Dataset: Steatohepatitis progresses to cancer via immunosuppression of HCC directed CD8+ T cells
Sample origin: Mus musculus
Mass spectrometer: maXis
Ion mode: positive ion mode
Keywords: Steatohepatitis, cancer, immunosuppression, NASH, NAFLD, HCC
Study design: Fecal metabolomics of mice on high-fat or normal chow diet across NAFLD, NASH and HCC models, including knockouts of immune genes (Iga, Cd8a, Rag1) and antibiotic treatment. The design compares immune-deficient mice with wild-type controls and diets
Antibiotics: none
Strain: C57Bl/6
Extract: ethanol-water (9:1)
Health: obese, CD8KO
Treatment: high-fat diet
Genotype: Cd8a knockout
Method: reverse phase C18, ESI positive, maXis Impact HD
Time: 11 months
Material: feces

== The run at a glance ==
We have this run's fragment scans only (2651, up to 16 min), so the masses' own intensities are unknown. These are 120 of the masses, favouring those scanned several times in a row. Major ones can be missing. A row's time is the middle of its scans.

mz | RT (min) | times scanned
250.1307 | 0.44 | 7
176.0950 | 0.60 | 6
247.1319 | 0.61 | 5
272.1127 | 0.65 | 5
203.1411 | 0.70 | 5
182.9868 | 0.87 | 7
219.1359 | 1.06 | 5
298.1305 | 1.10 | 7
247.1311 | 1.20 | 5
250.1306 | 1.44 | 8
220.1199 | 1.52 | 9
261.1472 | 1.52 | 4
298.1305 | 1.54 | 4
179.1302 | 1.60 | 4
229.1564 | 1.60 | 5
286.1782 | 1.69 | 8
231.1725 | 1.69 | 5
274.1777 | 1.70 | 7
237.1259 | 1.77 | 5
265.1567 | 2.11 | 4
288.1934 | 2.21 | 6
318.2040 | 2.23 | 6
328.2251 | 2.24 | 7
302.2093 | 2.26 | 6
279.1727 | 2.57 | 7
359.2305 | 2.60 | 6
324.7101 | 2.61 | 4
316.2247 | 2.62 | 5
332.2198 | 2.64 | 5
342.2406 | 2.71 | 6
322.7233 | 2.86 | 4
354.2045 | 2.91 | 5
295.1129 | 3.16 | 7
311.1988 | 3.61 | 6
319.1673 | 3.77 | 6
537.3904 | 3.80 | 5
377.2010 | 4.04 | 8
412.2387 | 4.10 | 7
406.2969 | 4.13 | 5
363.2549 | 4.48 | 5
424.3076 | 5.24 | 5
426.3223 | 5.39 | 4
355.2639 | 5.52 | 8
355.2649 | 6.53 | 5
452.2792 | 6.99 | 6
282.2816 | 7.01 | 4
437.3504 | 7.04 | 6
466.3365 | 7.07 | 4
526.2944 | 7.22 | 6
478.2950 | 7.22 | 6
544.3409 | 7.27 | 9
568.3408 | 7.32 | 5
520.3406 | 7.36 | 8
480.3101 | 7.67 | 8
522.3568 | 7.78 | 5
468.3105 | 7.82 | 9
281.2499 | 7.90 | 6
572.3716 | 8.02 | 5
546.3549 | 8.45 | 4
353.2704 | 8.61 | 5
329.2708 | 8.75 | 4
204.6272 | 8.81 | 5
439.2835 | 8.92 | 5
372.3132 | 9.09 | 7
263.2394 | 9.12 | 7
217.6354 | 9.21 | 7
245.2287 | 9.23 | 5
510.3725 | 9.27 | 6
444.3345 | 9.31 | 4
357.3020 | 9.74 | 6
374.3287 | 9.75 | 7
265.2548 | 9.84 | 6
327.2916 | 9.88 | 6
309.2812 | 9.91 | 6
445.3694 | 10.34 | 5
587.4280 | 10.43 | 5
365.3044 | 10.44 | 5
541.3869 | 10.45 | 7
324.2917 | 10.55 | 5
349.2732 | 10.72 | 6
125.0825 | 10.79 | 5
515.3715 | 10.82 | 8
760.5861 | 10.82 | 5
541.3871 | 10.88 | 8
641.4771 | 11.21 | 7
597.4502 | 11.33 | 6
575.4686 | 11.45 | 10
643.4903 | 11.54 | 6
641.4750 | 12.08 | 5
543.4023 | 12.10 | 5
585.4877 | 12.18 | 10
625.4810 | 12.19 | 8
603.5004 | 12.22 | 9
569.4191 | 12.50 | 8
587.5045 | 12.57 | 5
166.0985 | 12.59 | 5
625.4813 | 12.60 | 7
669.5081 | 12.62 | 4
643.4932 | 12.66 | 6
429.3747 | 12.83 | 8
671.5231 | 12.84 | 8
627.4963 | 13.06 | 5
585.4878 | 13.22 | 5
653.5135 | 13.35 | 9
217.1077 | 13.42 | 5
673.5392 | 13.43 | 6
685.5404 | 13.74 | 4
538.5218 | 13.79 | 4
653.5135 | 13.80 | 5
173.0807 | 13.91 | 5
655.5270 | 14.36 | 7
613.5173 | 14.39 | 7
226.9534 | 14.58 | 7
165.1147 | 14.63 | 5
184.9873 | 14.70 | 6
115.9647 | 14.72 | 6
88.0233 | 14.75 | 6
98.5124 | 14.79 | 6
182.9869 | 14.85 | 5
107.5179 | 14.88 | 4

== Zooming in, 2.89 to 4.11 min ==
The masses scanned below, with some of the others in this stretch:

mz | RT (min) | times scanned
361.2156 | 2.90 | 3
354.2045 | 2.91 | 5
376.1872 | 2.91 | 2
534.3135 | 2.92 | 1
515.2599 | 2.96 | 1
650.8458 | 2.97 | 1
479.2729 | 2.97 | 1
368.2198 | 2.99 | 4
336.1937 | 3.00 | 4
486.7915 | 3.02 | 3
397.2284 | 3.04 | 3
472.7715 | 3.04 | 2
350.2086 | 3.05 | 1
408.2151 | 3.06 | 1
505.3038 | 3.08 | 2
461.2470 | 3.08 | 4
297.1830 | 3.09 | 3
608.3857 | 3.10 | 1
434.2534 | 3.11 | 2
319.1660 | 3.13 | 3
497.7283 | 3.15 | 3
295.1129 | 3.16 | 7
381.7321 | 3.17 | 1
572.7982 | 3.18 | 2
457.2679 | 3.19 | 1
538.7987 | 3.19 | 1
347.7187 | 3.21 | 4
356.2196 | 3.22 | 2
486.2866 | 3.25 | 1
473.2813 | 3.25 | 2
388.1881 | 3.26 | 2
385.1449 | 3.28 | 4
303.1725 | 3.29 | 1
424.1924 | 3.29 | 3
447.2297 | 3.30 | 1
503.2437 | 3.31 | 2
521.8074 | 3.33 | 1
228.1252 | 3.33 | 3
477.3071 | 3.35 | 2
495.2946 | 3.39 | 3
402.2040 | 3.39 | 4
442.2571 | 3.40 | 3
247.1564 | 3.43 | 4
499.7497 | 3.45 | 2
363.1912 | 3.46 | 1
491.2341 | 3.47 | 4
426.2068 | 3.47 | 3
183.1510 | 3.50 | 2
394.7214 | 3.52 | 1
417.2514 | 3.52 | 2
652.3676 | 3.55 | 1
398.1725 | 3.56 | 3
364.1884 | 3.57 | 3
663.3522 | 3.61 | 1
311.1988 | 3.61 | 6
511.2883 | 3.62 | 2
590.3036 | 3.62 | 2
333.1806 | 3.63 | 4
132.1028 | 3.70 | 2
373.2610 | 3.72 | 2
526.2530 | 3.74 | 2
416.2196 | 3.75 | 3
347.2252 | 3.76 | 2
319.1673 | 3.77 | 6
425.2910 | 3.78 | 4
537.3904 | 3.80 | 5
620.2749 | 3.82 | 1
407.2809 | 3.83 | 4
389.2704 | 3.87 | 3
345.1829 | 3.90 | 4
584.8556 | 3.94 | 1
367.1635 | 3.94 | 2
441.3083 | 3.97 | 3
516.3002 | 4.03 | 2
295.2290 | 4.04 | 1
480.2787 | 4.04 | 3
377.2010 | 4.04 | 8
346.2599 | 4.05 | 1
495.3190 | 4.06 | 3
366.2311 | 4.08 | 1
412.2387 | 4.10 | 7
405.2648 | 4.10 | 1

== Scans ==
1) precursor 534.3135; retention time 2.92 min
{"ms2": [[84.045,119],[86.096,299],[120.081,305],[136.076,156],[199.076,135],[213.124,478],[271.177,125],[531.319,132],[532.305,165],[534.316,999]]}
Best ion formula, uncertain: C23H44N5O9+. This ion alone may not settle the call.
Peaks: m/z 84.045 C4H6NO+; m/z 86.096 C5H12N+; m/z 120.081 C8H10N+; m/z 136.076 C8H10NO+; m/z 199.076 C13H11O2+; m/z 213.124 C10H17N2O3+; m/z 271.177 C12H23N4O3+; m/z 534.316 C23H44N5O9+ precursor

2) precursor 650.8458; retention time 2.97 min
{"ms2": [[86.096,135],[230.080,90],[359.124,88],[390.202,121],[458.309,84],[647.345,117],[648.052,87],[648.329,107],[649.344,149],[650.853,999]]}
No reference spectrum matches. Formula: undetermined. Small ions: 86.096 C5H12N+.

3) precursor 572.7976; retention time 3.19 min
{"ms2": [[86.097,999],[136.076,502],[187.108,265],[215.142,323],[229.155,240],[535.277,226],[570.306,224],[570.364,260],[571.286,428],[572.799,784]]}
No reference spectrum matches. Formula: undetermined. Small ions: 86.097 C5H12N+.

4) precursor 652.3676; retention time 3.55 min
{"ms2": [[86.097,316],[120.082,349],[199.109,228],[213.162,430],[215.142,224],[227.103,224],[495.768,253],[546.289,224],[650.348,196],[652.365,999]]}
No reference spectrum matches. Formula: undetermined. Small ions: 120.082 C8H10N+, 86.097 C5H12N+.

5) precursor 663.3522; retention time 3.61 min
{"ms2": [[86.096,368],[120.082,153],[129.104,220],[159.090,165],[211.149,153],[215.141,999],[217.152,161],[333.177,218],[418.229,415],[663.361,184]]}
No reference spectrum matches. Formula: undetermined. Small ions: 129.104 C6H13N2O+, 120.082 C8H10N+, 86.096 C5H12N+.

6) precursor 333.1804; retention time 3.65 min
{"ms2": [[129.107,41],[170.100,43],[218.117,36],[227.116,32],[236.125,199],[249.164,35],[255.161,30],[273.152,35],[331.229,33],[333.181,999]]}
Best ion formula, uncertain: C16H26N2NaO4+. This scan alone may not settle the call.

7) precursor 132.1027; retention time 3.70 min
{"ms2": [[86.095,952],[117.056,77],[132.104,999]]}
Composition C6H14NO2+; not identified further. This scan alone may not settle the call.

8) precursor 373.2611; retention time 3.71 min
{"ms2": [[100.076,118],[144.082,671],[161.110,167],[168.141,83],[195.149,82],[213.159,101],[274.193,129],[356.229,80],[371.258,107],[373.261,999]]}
Ion C21H33N4O2+, likely [M+H]+ of C21H32N4O2; structure open. Likely class: Carboxylic acids and derivatives. This scan alone may not settle the call.
Peaks: m/z 100.076 C5H10NO+; m/z 144.082 C10H10N+; m/z 168.141 C10H18NO+; m/z 195.149 C11H19N2O+; m/z 274.193 C16H24N3O+ (loss of C5H9NO); m/z 373.261 C21H33N4O2+ precursor

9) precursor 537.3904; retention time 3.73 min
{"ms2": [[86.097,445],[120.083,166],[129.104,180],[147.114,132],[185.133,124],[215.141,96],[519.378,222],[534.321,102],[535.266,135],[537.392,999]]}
Composition C30H53N2O6+; not identified further. This scan alone may not settle the call.
Peaks: m/z 86.097 C5H12N+; m/z 120.083 C8H10N+; m/z 129.104 C6H13N2O+; m/z 147.114 C6H15N2O2+; m/z 185.133 C14H17+; m/z 215.141 C10H19N2O3+; m/z 519.378 C30H51N2O5+ (loss of H2O); m/z 537.392 C30H53N2O6+ precursor

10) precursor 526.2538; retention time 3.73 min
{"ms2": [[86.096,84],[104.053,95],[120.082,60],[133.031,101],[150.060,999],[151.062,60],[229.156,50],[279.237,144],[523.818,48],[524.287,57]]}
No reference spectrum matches. Formula: undetermined. Small ions: 120.082 C8H10N+, 86.096 C5H12N+.

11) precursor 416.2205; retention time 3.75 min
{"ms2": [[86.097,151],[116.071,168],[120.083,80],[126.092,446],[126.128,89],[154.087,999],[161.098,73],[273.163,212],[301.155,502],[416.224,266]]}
Best ion formula, uncertain: C22H30N3O5+. This scan alone may not settle the call.
Peaks: m/z 86.097 C5H12N+; m/z 116.071 C5H10NO2+; m/z 120.083 C8H10N+; m/z 126.092 C7H12NO+; m/z 126.128 C8H16N+; m/z 154.087 C8H12NO2+; m/z 161.098 C11H13O+; m/z 273.163 C16H21N2O2+; m/z 301.155 C17H21N2O3+; m/z 416.224 C22H30N3O5+ precursor

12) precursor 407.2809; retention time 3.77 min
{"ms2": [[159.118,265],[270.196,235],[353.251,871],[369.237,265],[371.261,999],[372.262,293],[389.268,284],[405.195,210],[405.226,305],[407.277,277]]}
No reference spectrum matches. Formula: undetermined. Precursor loses 2 H2O to 371.261, 3 H2O to 353.251. Small ions: 159.118 C12H15+.

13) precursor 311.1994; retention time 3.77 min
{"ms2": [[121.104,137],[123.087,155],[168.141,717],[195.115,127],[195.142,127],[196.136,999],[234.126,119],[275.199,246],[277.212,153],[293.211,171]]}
Ion C16H27N2O4+, likely [M+H]+ of C16H26N2O4; structure open. This scan alone may not settle the call.
Peaks: m/z 168.141 C10H18NO+; m/z 195.115 C10H15N2O2+; m/z 196.136 C11H18NO2+

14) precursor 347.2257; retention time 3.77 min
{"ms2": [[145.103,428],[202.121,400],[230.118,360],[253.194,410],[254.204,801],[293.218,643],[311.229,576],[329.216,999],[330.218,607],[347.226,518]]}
Best ion formula, uncertain: C21H31O4+.

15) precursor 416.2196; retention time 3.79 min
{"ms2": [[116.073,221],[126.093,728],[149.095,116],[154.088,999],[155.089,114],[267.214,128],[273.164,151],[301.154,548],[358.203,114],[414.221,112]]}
Ion C22H30N3O5+, likely [M+H]+ of C22H29N3O5; structure open. This scan alone may not settle the call.
Possible structures for C22H29N3O5 [M+H]+ (probability): CCC(=O)N1CCCC1C(=O)NC(Cc1ccccc1)C(=O)N1CCCC1C(=O)O (in silico) 10%; not listed 90%
Peaks: m/z 116.073 C5H10NO2+; m/z 126.093 C7H12NO+; m/z 154.088 C8H12NO2+; m/z 267.214 C20H27+; m/z 301.154 C17H21N2O3+; m/z 358.203 C21H28NO4+ (loss of CH2N2O)

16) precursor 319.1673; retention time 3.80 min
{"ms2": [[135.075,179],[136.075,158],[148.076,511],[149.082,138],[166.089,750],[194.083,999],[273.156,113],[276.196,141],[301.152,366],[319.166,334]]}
Best ion formula, uncertain: C17H23N2O4+.
Peaks: m/z 148.076 C9H10NO+; m/z 149.082 C6H13O4+; m/z 166.089 C9H12NO2+; m/z 194.083 C10H12NO3+; m/z 319.166 C17H23N2O4+ precursor

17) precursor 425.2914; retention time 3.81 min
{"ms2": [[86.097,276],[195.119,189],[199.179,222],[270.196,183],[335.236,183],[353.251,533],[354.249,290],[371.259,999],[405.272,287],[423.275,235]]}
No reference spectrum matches. Formula: undetermined. Precursor loses 3 H2O to 371.259. Small ions: 86.097 C5H12N+.

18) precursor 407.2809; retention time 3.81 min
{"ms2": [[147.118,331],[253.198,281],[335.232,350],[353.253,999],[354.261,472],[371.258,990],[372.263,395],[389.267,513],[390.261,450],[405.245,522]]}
Best ion formula, uncertain: C24H39O5+.

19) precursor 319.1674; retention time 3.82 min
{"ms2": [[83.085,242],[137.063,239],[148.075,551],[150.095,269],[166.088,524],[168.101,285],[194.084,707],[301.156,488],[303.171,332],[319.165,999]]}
Best ion formula, uncertain: C17H23N2O4+.
Possible structures for C17H22N2O4 [M+H]+ (probability): CCc1c(Cc2[nH]c(C(=O)O)c(C)c2CC)[nH]c(C(=O)O)c1C 19%; not listed 81%
Peaks: m/z 83.085 C6H11+; m/z 148.075 C9H10NO+; m/z 166.088 C9H12NO2+; m/z 194.084 C10H12NO3+; m/z 301.156 C17H21N2O3+ (loss of H2O); m/z 319.165 C17H23N2O4+ precursor

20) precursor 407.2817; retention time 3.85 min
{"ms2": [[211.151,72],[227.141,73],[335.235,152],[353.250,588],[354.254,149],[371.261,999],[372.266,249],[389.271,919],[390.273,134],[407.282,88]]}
[M+H]+ of C24H38O5; a weak lead is 3-Dehydrocholic acid, CC(CCC(=O)O)C1CCC2C3C(O)CC4CC(=O)CCC4(C)C3CC(O)C12C or something close to it. Likely class: Steroids and steroid derivatives.
Possible structures for C24H38O5 [M+H]+ (probability): 3-Dehydrocholic acid, CC(CCC(=O)O)C1CCC2C3C(O)CC4CC(=O)CCC4(C)C3CC(O)C12C 24%; not listed 76%
Peaks: m/z 211.151 C16H19+; m/z 353.250 C24H33O2+ (loss of 3 H2O); m/z 371.261 C24H35O3+ (loss of 2 H2O); m/z 389.271 C24H37O4+ (loss of H2O); m/z 407.282 C24H39O5+ precursor

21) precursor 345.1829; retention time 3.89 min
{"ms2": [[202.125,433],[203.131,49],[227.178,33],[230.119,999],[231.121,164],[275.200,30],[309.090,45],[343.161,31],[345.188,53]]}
Ion C19H25N2O4+, likely [M+H]+ of C19H24N2O4; structure open.
Possible structures for C19H24N2O4 [M+H]+ (probability): CC(C)C(NC(=O)C=Cc1ccccc1)C(=O)N1CCCC1C(=O)O 16%; O=C(O)C1CCCN1C(=O)C1CCCN1C(=O)CCc1ccccc1 (in silico) 7%; not listed 77%
Peaks: m/z 202.125 C13H16NO+; m/z 203.131 C10H19O4+; m/z 230.119 C14H16NO2+

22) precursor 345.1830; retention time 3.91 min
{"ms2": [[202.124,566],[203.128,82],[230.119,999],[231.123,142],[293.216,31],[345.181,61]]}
Ion C19H25N2O4+, likely [M+H]+ of C19H24N2O4; structure open.
Possible structures for C19H24N2O4 [M+H]+ (probability): CC(C)C(NC(=O)C=Cc1ccccc1)C(=O)N1CCCC1C(=O)O 16%; O=C(O)C1CCCN1C(=O)C1CCCN1C(=O)CCc1ccccc1 (in silico) 7%; not listed 77%
Peaks: m/z 202.124 C13H16NO+; m/z 230.119 C14H16NO2+; m/z 345.181 C19H25N2O4+ precursor

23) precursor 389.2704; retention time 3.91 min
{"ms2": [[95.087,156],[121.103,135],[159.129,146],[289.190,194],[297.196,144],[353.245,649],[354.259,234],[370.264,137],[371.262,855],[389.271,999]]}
Best ion formula, uncertain: C24H37O4+.

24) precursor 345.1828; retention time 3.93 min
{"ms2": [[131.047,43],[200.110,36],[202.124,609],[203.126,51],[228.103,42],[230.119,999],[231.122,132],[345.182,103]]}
Ion C19H25N2O4+, likely [M+H]+ of C19H24N2O4; structure open.
Possible structures for C19H24N2O4 [M+H]+ (probability): CC(C)C(NC(=O)C=Cc1ccccc1)C(=O)N1CCCC1C(=O)O 16%; O=C(O)C1CCCN1C(=O)C1CCCN1C(=O)CCc1ccccc1 (in silico) 7%; not listed 77%
Peaks: m/z 131.047 C4H7N2O3+; m/z 202.124 C13H16NO+; m/z 228.103 C14H14NO2+; m/z 230.119 C14H16NO2+; m/z 345.182 C19H25N2O4+ precursor

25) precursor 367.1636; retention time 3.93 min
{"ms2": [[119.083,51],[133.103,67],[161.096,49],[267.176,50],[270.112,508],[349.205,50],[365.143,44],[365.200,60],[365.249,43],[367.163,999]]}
Appears at about the same time as scan 21, and together they fit one molecule, C19H24N2O4, as [M+H]+ there and [M+Na]+ here. So this ion is probably C19H24N2NaO4+.
Peaks: m/z 133.103 C10H13+; m/z 161.096 C11H13O+; m/z 267.176 C17H24NaO+ (loss of C2N2O3); m/z 367.163 C19H24N2NaO4+ precursor

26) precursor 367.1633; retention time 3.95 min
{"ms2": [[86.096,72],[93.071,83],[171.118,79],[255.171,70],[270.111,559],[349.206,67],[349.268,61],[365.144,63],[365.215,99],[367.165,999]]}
Appears at about the same time as scan 21, and together they fit one molecule, C19H24N2O4, as [M+H]+ there and [M+Na]+ here. That would make the ion C19H24N2NaO4+.
Peaks: m/z 86.096 C5H12N+; m/z 93.071 C7H9+; m/z 171.118 C13H15+; m/z 270.111 C14H17NNaO3+ (loss of C5H7NO); m/z 367.165 C19H24N2NaO4+ precursor

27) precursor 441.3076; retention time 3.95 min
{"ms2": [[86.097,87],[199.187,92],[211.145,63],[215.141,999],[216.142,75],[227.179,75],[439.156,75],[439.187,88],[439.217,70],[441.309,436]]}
Ion C22H41N4O5+, likely [M+H]+ of C22H40N4O5; structure open. Likely class: Polypeptides. This scan alone may not settle the call.
Possible structures for C22H40N4O5 [M+H]+ (probability): CCC(C)C(NC(=O)C(N)CC(C)C)C(=O)N1CCCC1C(=O)NC(C(=O)O)C(C)C (in silico) 4%; CC(C)CC(N)C(=O)NC(CC(C)C)C(=O)N1CCCC1C(=O)NC(C(=O)O)C(C)C (in silico) 4%; CCC(C)C(N)C(=O)NC(C(=O)N1CCCC1C(=O)NC(C(=O)O)C(C)C)C(C)CC (in silico) 3%; not listed 89%
Peaks: m/z 86.097 C5H12N+; m/z 211.145 C11H19N2O2+; m/z 215.141 C10H19N2O3+; m/z 227.179 C12H23N2O2+; m/z 441.309 C22H41N4O5+ precursor

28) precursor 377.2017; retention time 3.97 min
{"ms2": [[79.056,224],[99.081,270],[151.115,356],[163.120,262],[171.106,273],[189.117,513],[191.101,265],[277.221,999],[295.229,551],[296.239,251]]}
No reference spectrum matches. Formula: undetermined. Small ions: 79.056 C6H7+.

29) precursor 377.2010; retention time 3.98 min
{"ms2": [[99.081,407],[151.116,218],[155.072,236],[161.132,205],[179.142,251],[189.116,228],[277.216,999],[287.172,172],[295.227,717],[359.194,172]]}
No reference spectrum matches. Formula: undetermined. Precursor loses H2O to 359.194.

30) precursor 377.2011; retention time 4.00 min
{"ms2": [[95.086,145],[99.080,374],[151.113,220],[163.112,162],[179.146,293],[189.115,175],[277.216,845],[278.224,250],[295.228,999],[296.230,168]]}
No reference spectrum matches. Formula: undetermined.

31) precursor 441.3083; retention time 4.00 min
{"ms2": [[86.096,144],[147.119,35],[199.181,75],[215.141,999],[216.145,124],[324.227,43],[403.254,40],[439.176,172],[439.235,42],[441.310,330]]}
Ion C22H41N4O5+, likely [M+H]+ of C22H40N4O5; structure open. Likely class: Polypeptides. This scan alone may not settle the call.
Possible structures for C22H40N4O5 [M+H]+ (probability): CCC(C)C(NC(=O)C(N)CC(C)C)C(=O)N1CCCC1C(=O)NC(C(=O)O)C(C)C (in silico) 4%; CC(C)CC(N)C(=O)NC(CC(C)C)C(=O)N1CCCC1C(=O)NC(C(=O)O)C(C)C (in silico) 4%; CCC(C)C(N)C(=O)NC(C(=O)N1CCCC1C(=O)NC(C(=O)O)C(C)C)C(C)CC (in silico) 3%; not listed 89%
Peaks: m/z 86.096 C5H12N+; m/z 199.181 C11H23N2O+; m/z 215.141 C10H19N2O3+; m/z 324.227 C17H30N3O3+; m/z 441.310 C22H41N4O5+ precursor

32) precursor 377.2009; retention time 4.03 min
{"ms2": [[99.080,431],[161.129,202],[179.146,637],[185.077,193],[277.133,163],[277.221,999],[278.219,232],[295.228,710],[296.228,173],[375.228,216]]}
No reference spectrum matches. Formula: undetermined.

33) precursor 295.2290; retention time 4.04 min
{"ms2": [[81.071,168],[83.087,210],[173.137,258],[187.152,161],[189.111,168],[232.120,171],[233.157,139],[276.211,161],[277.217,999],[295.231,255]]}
Best ion formula, uncertain: C18H31O3+.

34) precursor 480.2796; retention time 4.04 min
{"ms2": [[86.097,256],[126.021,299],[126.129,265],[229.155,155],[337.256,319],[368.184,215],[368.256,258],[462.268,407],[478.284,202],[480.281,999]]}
Best ion formula, uncertain: C26H42NO5S+.
Peaks: m/z 86.097 C5H12N+; m/z 126.021 C2H8NO3S+; m/z 126.129 C8H16N+; m/z 462.268 C26H40NO4S+ (loss of H2O); m/z 480.281 C26H42NO5S+ precursor

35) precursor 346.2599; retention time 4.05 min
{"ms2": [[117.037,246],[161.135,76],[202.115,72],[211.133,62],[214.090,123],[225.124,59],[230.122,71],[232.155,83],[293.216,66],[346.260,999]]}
Best ion formula, uncertain: C18H36NO5+. This scan alone may not settle the call.

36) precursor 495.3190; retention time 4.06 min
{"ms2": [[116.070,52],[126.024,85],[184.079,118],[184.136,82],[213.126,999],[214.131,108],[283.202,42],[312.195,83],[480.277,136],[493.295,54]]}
Best ion formula, uncertain: C25H43N4O6+.
Peaks: m/z 116.070 C5H10NO2+; m/z 184.136 C10H18NO2+; m/z 213.126 C10H17N2O3+; m/z 283.202 C15H27N2O3+; m/z 312.195 C15H26N3O4+

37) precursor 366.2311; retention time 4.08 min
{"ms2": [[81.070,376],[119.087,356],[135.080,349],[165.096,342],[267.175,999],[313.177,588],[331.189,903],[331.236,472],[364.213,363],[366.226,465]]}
Composition C20H32NO5+; not identified further. This scan alone may not settle the call.

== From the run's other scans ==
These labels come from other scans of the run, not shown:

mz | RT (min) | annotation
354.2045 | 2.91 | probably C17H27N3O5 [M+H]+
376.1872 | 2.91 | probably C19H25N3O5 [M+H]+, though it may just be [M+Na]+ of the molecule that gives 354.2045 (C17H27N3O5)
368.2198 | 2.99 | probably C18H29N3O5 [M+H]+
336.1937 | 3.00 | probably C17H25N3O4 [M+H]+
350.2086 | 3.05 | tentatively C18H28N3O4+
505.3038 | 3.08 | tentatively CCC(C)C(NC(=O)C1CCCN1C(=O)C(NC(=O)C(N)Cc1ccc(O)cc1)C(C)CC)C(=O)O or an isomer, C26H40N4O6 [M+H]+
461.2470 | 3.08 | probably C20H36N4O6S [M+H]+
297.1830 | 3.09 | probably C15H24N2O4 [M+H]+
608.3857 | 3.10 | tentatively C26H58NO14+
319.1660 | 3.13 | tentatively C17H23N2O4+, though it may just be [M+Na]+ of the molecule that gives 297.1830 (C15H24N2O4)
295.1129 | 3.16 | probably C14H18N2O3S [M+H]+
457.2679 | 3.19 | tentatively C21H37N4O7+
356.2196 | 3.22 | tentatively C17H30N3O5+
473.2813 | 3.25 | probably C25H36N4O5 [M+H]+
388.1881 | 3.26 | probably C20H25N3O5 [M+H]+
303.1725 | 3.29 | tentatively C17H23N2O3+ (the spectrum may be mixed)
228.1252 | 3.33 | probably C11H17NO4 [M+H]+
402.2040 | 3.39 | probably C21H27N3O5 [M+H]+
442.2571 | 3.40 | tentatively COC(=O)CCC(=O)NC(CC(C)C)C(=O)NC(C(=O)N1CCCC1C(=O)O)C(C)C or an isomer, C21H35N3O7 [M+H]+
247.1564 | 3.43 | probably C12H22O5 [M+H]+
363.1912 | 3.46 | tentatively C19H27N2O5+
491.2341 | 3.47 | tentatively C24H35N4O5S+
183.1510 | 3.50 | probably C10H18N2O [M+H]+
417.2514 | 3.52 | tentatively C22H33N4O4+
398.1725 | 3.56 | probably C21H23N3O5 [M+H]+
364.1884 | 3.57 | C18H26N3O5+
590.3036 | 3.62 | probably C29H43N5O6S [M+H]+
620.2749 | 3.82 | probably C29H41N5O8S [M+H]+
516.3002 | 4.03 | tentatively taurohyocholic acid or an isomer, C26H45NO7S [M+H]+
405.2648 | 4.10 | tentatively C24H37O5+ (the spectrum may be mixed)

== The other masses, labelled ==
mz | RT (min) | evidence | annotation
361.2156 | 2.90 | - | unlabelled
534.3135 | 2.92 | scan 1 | tentatively C23H44N5O9+
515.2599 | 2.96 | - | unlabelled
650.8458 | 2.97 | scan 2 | unlabelled
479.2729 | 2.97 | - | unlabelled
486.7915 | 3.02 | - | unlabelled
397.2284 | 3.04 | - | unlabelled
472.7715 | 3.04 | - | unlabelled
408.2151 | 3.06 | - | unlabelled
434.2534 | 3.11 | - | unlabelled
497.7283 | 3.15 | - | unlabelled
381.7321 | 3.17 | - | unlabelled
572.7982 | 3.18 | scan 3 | unlabelled
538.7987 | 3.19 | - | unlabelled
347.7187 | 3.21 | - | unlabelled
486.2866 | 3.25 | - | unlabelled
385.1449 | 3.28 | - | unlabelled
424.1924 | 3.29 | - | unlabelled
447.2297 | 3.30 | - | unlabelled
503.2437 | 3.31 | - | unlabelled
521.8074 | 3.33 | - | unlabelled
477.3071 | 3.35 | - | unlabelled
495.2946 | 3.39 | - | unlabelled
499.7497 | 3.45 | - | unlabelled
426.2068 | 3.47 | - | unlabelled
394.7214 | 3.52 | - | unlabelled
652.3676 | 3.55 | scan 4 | unlabelled
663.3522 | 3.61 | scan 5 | unlabelled
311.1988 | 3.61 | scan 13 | probably C16H26N2O4 [M+H]+
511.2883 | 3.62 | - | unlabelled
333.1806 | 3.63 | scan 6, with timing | probably [M+Na]+ of the molecule that gives 311.1988 (C16H26N2O4)
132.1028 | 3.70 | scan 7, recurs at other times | probably C6H14NO2+ (perhaps background, or a peak's tail)
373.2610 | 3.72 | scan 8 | probably C21H32N4O2 [M+H]+
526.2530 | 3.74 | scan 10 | unlabelled
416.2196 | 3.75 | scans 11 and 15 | probably C22H29N3O5 [M+H]+
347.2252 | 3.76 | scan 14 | tentatively C21H31O4+
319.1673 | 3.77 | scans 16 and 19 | tentatively C17H23N2O4+
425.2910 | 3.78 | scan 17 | unlabelled
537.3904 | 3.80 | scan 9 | probably C30H53N2O6+
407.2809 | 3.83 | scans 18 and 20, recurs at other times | tentatively 3-Dehydrocholic acid or an isomer, C24H38O5 [M+H]+ (perhaps background, or a peak's tail)
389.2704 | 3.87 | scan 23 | tentatively C24H37O4+
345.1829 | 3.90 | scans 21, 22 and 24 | probably C19H24N2O4 [M+H]+
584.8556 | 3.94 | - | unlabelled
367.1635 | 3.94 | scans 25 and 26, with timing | probably [M+Na]+ of the molecule that gives 345.1829 (C19H24N2O4)
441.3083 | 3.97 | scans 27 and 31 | probably C22H40N4O5 [M+H]+
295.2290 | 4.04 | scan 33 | tentatively C18H31O3+
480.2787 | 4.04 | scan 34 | tentatively C26H42NO5S+
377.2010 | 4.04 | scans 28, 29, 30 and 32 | unlabelled
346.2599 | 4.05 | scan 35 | tentatively C18H36NO5+
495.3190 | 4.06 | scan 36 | tentatively C25H43N4O6+
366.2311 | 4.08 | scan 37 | probably C20H32NO5+
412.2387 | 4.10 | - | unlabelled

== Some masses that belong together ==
- At 3.61 min, 2 masses probably come from one molecule, C16H26N2O4: 311.1988 [M+H]+ and 333.1806 [M+Na]+.
- At 3.90 min, 2 masses probably come from one molecule, C19H24N2O4: 345.1829 [M+H]+ and 367.1635 [M+Na]+.